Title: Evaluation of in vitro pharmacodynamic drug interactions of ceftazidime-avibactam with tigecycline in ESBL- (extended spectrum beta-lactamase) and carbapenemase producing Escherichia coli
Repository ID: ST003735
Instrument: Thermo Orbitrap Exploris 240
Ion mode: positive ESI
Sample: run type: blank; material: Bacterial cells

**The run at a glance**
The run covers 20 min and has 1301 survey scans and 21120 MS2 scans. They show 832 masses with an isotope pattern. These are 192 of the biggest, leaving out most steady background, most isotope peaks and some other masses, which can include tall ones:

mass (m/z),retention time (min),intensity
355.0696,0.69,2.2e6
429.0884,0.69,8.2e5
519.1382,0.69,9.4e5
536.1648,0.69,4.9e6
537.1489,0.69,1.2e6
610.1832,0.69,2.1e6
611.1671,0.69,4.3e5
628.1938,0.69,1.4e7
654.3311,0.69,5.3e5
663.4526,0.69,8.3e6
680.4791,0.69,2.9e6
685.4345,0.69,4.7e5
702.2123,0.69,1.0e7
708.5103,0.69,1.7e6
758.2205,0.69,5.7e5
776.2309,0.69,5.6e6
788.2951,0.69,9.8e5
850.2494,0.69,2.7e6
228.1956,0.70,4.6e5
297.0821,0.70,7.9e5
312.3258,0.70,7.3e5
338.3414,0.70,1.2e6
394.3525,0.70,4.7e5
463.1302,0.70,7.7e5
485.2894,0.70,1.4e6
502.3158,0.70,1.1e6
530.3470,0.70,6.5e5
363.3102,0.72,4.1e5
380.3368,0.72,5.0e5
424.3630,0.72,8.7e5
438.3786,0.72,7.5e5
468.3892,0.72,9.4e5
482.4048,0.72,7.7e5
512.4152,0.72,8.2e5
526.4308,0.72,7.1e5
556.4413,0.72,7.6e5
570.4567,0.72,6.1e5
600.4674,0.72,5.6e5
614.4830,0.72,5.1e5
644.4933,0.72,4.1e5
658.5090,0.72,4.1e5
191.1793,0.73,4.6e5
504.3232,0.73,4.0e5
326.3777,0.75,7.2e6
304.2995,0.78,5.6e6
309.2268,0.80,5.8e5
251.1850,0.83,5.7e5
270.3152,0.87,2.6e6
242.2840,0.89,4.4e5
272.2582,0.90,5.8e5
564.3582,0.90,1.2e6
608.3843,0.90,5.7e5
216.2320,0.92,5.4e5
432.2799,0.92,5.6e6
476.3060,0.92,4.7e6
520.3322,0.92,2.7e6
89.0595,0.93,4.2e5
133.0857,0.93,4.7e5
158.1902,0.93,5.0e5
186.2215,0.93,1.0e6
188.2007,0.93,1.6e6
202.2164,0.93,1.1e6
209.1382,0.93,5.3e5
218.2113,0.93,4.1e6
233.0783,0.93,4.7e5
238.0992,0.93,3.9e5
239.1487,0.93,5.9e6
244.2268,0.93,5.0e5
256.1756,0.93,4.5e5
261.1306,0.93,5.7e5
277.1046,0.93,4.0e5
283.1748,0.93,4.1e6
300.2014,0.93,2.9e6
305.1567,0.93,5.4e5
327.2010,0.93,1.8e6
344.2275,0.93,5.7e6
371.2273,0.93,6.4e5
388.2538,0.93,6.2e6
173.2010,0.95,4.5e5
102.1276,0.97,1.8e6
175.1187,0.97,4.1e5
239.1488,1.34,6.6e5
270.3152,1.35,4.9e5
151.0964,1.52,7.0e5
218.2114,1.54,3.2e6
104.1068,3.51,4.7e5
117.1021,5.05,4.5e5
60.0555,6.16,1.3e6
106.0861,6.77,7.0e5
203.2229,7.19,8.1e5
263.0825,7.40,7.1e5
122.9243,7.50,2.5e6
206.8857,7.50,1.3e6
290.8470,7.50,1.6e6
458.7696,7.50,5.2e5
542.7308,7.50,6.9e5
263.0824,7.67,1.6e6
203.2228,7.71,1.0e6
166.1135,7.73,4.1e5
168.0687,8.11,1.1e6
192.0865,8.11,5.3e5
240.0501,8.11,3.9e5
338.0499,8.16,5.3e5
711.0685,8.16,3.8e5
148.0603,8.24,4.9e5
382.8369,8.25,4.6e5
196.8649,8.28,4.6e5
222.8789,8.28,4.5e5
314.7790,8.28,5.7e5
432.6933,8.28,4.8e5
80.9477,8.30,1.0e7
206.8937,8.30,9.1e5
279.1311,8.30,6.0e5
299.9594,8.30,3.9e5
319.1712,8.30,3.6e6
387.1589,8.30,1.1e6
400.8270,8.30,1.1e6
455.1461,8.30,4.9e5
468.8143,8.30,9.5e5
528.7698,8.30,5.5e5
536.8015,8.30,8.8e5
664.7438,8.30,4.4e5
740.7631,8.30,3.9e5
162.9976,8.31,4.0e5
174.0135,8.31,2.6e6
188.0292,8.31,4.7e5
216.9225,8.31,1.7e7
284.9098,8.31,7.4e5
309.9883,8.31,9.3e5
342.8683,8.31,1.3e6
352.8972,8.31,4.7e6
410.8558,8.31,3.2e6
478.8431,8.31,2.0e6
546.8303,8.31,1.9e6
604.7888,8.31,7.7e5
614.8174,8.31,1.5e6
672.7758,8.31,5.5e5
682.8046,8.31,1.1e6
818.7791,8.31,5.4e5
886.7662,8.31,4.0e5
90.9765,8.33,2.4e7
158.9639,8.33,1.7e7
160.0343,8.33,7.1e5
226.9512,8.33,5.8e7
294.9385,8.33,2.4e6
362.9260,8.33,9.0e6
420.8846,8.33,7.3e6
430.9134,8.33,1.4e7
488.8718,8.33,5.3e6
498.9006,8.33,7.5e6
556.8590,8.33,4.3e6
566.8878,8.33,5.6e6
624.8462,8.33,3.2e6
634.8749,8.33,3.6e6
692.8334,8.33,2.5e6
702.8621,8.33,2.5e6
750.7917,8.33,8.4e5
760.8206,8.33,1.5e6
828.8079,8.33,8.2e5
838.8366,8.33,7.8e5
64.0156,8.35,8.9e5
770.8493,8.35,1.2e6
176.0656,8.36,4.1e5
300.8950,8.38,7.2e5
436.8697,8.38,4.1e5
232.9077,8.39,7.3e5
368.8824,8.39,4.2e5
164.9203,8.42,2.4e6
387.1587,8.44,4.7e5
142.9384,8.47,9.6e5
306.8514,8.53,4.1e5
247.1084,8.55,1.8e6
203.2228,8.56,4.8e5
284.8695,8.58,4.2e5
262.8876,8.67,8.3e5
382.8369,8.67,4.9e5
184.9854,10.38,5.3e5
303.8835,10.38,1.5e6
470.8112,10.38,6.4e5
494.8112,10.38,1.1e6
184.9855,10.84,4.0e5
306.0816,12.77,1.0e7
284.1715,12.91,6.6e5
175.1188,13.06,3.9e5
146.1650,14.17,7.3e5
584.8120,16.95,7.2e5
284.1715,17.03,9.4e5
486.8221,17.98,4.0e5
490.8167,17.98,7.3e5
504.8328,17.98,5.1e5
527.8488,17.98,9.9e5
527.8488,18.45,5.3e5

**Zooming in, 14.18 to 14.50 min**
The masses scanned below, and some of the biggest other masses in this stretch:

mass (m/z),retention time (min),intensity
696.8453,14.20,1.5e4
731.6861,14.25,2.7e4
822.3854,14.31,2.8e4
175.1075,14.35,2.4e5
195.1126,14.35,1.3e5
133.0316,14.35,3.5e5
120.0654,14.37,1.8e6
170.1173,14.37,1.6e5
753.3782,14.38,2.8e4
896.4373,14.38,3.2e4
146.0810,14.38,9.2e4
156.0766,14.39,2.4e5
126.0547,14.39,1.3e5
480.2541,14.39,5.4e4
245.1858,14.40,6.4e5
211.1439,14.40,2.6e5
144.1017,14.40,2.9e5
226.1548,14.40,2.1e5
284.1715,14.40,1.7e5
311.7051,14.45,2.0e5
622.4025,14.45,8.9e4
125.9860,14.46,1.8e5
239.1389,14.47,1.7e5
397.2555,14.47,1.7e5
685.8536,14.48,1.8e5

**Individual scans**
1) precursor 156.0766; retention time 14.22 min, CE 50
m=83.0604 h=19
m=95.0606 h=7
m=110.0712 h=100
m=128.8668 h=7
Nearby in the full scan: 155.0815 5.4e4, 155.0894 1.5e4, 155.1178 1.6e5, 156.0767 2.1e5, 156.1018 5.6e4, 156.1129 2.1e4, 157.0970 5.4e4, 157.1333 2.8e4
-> [M+H]+ of C6H9N3O2: histidine, NC(Cc1c[nH]cn1)C(=O)O. (p = 0.94). Likely class: Carboxylic acids and derivatives.
Peaks:
83.0604 = C4H7N2+ (C2H3NO2 lost)
95.0606 = C5H7N2+ (CH3NO2 lost)
110.0712 = C5H8N3+ histidine immonium
Candidates for C6H9N3O2 [M+H]+, with the chance of each:
histidine, NC(Cc1c[nH]cn1)C(=O)O 0.94
none of these 0.06

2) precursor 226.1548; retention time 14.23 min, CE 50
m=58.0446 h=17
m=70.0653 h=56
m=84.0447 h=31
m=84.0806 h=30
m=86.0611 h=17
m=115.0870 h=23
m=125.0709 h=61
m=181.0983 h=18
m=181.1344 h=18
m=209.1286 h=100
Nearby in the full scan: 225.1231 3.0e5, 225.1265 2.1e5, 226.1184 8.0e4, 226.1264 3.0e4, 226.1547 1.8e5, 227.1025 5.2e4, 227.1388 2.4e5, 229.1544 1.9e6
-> Composition C11H20N3O2+; not identified further. (p = 0.99). Likely class: Carboxylic acids and derivatives.
Peaks:
70.0653 = C4H8N+
84.0447 = C4H6NO+
84.0806 = C5H10N+
115.0870 = C5H11N2O+
125.0709 = C6H9N2O+
181.1344 = C10H17N2O+ (CH3NO lost)
209.1286 = C11H17N2O2+ (NH3 lost)

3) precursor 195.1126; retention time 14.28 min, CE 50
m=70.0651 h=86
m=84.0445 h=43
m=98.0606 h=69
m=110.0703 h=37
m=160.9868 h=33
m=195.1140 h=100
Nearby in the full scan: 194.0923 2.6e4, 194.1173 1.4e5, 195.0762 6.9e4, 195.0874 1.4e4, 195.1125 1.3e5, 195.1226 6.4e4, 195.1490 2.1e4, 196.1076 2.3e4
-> Composition C10H15N2O2+; not identified further. (p = 0.99). Likely class: Carboxylic acids and derivatives.
Peaks:
70.0651 = C4H8N+
84.0445 = C4H6NO+
98.0606 = C5H8NO+ (C5H7NO lost)
195.1140 = C10H15N2O2+ precursor

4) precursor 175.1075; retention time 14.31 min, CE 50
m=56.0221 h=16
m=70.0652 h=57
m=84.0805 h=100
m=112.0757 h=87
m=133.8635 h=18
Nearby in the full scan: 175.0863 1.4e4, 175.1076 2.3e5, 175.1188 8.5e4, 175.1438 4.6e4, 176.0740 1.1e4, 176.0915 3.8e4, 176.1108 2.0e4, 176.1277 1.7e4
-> Ion C7H15N2O3+, likely [M+H]+ of C7H14N2O3; structure open. (p = 0.90). Likely class: Carboxylic acids and derivatives.
Peaks:
70.0652 = C4H8N+
84.0805 = C5H10N+ (C2H5NO3 lost)
112.0757 = C6H10NO+ (CH5NO2 lost)
Candidates for C7H14N2O3 [M+H]+, with the chance of each:
N-epsilon-Formyl-L-lysine, NC(CCCCNC=O)C(=O)O 0.36
2,5-diamino-6-oxoheptanoic acid, CC(=O)C(N)CCC(N)C(=O)O 0.04
CC(CCNC=O)C(N)C(=O)O (in silico) 0.03
none of these 0.57

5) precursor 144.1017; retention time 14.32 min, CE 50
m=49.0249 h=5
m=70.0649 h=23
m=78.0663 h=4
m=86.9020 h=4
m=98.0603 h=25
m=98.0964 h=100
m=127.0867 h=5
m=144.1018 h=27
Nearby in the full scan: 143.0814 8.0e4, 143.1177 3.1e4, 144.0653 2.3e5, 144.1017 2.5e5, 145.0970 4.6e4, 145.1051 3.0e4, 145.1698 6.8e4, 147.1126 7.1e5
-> Composition C7H14NO2+; not identified further. (p = 1.00).
Peaks:
70.0649 = C4H8N+ (C3H6O2 lost)
98.0603 = C5H8NO+ (C2H6O lost)
98.0964 = C6H12N+ (CH2O2 lost)
144.1018 = C7H14NO2+ precursor

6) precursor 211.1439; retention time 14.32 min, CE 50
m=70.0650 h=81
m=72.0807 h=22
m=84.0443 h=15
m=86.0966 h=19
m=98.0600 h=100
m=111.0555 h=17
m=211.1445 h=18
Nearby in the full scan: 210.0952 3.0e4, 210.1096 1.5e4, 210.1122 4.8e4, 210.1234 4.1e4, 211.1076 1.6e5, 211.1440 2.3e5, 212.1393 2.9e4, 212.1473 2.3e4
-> Composition C11H19N2O2+; not identified further. (p = 1.00). Likely class: Carboxylic acids and derivatives.
Peaks:
70.0650 = C4H8N+
72.0807 = C4H10N+
84.0443 = C4H6NO+
86.0966 = C5H12N+
98.0600 = C5H8NO+
111.0555 = C5H7N2O+
211.1445 = C11H19N2O2+ precursor

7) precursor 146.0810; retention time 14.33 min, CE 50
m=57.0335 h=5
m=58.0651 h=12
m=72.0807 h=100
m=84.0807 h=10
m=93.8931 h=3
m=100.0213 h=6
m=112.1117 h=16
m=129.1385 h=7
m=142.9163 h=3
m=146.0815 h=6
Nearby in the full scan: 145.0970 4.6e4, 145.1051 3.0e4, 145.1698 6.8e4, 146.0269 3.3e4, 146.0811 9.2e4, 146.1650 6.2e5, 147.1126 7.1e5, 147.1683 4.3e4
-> Ion C6H12NO3+, likely [M+H]+ of C6H11NO3; structure open. (p = 0.96). Likely class: Carboxylic acids and derivatives.
Peaks:
57.0335 = C3H5O+ (C3H7NO2 lost)
58.0651 = C3H8N+ (C3H4O3 lost)
72.0807 = C4H10N+ (C2H2O3 lost)
84.0807 = C5H10N+ (CH2O3 lost)
146.0815 = C6H12NO3+ precursor

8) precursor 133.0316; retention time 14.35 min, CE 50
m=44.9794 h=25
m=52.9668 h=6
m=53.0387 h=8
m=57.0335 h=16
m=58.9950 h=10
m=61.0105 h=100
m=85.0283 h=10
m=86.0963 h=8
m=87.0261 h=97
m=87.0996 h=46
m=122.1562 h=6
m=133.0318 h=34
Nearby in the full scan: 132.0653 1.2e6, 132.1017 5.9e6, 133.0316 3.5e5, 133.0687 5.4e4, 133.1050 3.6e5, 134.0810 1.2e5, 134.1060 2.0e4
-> Ion C5H9O2S+, likely [M+H]+ of C5H8O2S; structure open. (p = 0.73) The spectrum may be mixed.
Peaks:
44.9794 = CHS+ (C4H8O2 lost)
53.0387 = C4H5+ (CH4O2S lost)
57.0335 = C3H5O+ (C2H4OS lost)
58.9950 = C2H3S+ (C3H6O2 lost)
61.0105 = C2H5S+ (C3H4O2 lost)
85.0283 = C4H5O2+ (CH4S lost)
87.0261 = C4H7S+ (CH2O2 lost)
133.0318 = C5H9O2S+ precursor
Candidates for C5H8O2S [M+H]+, with the chance of each:
3-methylsulfanyloxolan-2-one, CSC1CCOC1=O 0.19
none of these 0.81

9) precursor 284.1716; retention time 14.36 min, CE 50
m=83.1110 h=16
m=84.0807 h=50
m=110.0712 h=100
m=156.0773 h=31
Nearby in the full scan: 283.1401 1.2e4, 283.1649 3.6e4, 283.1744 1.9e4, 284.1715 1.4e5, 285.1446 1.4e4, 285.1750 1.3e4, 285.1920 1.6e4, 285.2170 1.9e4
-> [M+H]+ of C12H21N5O3; probably lysylhistidine, NCCCCC(N)C(=O)NC(Cc1cnc[nH]1)C(=O)O or a near isomer. (p = 0.71). Likely class: Carboxylic acids and derivatives.
Peaks:
84.0807 = C5H10N+
110.0712 = C5H8N3+
156.0773 = C6H10N3O2+

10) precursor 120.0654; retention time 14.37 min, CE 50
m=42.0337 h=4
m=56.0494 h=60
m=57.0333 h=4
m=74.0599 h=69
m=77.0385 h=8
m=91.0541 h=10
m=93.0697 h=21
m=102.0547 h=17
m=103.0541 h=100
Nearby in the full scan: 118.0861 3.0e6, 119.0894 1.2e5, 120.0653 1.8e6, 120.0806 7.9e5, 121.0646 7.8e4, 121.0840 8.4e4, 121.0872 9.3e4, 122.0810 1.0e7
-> Composition C4H10NO3+; not identified further. (p = 1.00). Likely class: Carboxylic acids and derivatives.
Peaks:
56.0494 = C3H6N+ (CH2O2 + H2O lost)
74.0599 = C3H8NO+ (CH2O2 lost)
102.0547 = C4H8NO2+ (H2O lost)

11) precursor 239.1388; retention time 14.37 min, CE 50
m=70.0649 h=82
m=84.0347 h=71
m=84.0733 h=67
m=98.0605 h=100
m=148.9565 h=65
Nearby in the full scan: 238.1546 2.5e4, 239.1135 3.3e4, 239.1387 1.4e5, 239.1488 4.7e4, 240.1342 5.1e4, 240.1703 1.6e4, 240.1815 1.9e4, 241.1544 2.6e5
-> Ion formula probably C12H19N2O3+. Some main peaks are unassigned, so the spectrum may be mixed.

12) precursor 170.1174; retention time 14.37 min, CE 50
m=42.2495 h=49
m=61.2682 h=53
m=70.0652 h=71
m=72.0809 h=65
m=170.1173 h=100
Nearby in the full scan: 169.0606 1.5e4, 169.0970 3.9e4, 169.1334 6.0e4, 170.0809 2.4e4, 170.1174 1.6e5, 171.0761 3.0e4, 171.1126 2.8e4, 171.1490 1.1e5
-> Composition C9H16NO2+; not identified further. (p = 1.00).
Peaks:
70.0652 = C4H8N+
72.0809 = C4H10N+ (C5H6O2 lost)
170.1173 = C9H16NO2+ precursor

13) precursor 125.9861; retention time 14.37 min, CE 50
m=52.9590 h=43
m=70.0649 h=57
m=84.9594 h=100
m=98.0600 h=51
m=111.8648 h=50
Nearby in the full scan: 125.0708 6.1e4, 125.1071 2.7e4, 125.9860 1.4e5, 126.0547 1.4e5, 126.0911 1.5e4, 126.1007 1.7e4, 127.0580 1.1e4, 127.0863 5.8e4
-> Reads as inorganic or metal-containing ion. (p = 0.65) The spectrum may be mixed.

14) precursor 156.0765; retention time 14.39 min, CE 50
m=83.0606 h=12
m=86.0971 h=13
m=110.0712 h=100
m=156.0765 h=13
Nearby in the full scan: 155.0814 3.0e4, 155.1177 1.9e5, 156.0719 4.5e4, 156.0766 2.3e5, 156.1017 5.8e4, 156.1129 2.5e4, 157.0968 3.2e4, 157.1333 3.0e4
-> Likely histidine, NC(Cc1c[nH]cn1)C(=O)O (C6H9N3O2, [M+H]+). (p = 0.72). Likely class: Carboxylic acids and derivatives.
Peaks:
83.0606 = C4H7N2+ (C2H3NO2 lost)
110.0712 = C5H8N3+ histidine immonium
156.0765 = C6H10N3O2+ precursor
Candidates for C6H9N3O2 [M+H]+, with the chance of each:
histidine, NC(Cc1c[nH]cn1)C(=O)O 0.72
[2-amino-2-(1H-imidazol-5-yl)ethyl] formate, NC(COC=O)c1cnc[nH]1 0.05
none of these 0.23

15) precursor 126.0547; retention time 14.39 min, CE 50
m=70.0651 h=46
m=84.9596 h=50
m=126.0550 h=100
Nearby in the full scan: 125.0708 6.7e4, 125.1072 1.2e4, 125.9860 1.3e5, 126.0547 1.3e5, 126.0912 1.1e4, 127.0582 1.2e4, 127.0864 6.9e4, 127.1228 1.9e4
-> Ion formula probably C6H8NO2+. This scan alone may not settle the call. The spectrum may be mixed.

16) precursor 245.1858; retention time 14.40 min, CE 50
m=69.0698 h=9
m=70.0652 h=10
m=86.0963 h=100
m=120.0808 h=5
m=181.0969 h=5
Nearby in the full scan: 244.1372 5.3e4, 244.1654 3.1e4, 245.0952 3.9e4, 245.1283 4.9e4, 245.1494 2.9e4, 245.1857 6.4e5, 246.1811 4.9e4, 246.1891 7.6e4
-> Tentatively H-Leu-Ile-OH, CCC(C)C(NC(=O)C(N)CC(C)C)C(=O)O or a related isomer (C12H24N2O3, [M+H]+). (p = 0.58). Likely class: Carboxylic acids and derivatives.
Peaks:
69.0698 = C5H9+
70.0652 = C4H8N+
86.0963 = C5H12N+
120.0808 = C8H10N+

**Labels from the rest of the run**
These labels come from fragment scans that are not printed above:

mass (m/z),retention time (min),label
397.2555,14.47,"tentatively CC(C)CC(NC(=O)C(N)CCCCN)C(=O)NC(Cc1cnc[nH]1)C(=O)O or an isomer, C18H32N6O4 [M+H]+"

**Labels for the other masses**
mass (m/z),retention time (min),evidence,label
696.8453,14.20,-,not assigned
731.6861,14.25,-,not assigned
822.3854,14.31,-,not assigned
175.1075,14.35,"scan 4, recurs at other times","probably C7H14N2O3 [M+H]+ (perhaps background, or a peak's tail)"
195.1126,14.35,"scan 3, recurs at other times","C10H15N2O2+ (perhaps background, or a peak's tail)"
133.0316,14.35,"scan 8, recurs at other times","probably C5H8O2S [M+H]+ (the spectrum may be mixed) (perhaps background, or a peak's tail)"
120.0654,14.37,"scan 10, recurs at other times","C4H10NO3+ (perhaps background, or a peak's tail)"
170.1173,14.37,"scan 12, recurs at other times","C9H16NO2+ (perhaps background, or a peak's tail)"
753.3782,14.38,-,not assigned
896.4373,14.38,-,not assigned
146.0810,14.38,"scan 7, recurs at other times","probably C6H11NO3 [M+H]+ (perhaps background, or a peak's tail)"
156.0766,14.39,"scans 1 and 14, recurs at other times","histidine, C6H9N3O2 [M+H]+ (perhaps background, or a peak's tail)"
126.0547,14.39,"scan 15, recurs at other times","tentatively C6H8NO2+ (the spectrum may be mixed) (perhaps background, or a peak's tail)"
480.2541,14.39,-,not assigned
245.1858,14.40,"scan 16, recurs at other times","tentatively H-Leu-Ile-OH or an isomer, C12H24N2O3 [M+H]+ (perhaps background, or a peak's tail)"
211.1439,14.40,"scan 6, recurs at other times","C11H19N2O2+ (perhaps background, or a peak's tail)"
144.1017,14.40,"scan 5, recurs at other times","C7H14NO2+ (perhaps background, or a peak's tail)"
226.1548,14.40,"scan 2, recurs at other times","C11H20N3O2+ (perhaps background, or a peak's tail)"
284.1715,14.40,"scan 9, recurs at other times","likely lysylhistidine or an isomer, C12H21N5O3 [M+H]+ (perhaps background, or a peak's tail)"
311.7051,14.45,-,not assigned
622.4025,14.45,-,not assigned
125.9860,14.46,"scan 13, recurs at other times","probably an inorganic or metal-containing ion (perhaps background, or a peak's tail)"
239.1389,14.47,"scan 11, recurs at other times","tentatively C12H19N2O3+ (the spectrum may be mixed) (perhaps background, or a peak's tail)"
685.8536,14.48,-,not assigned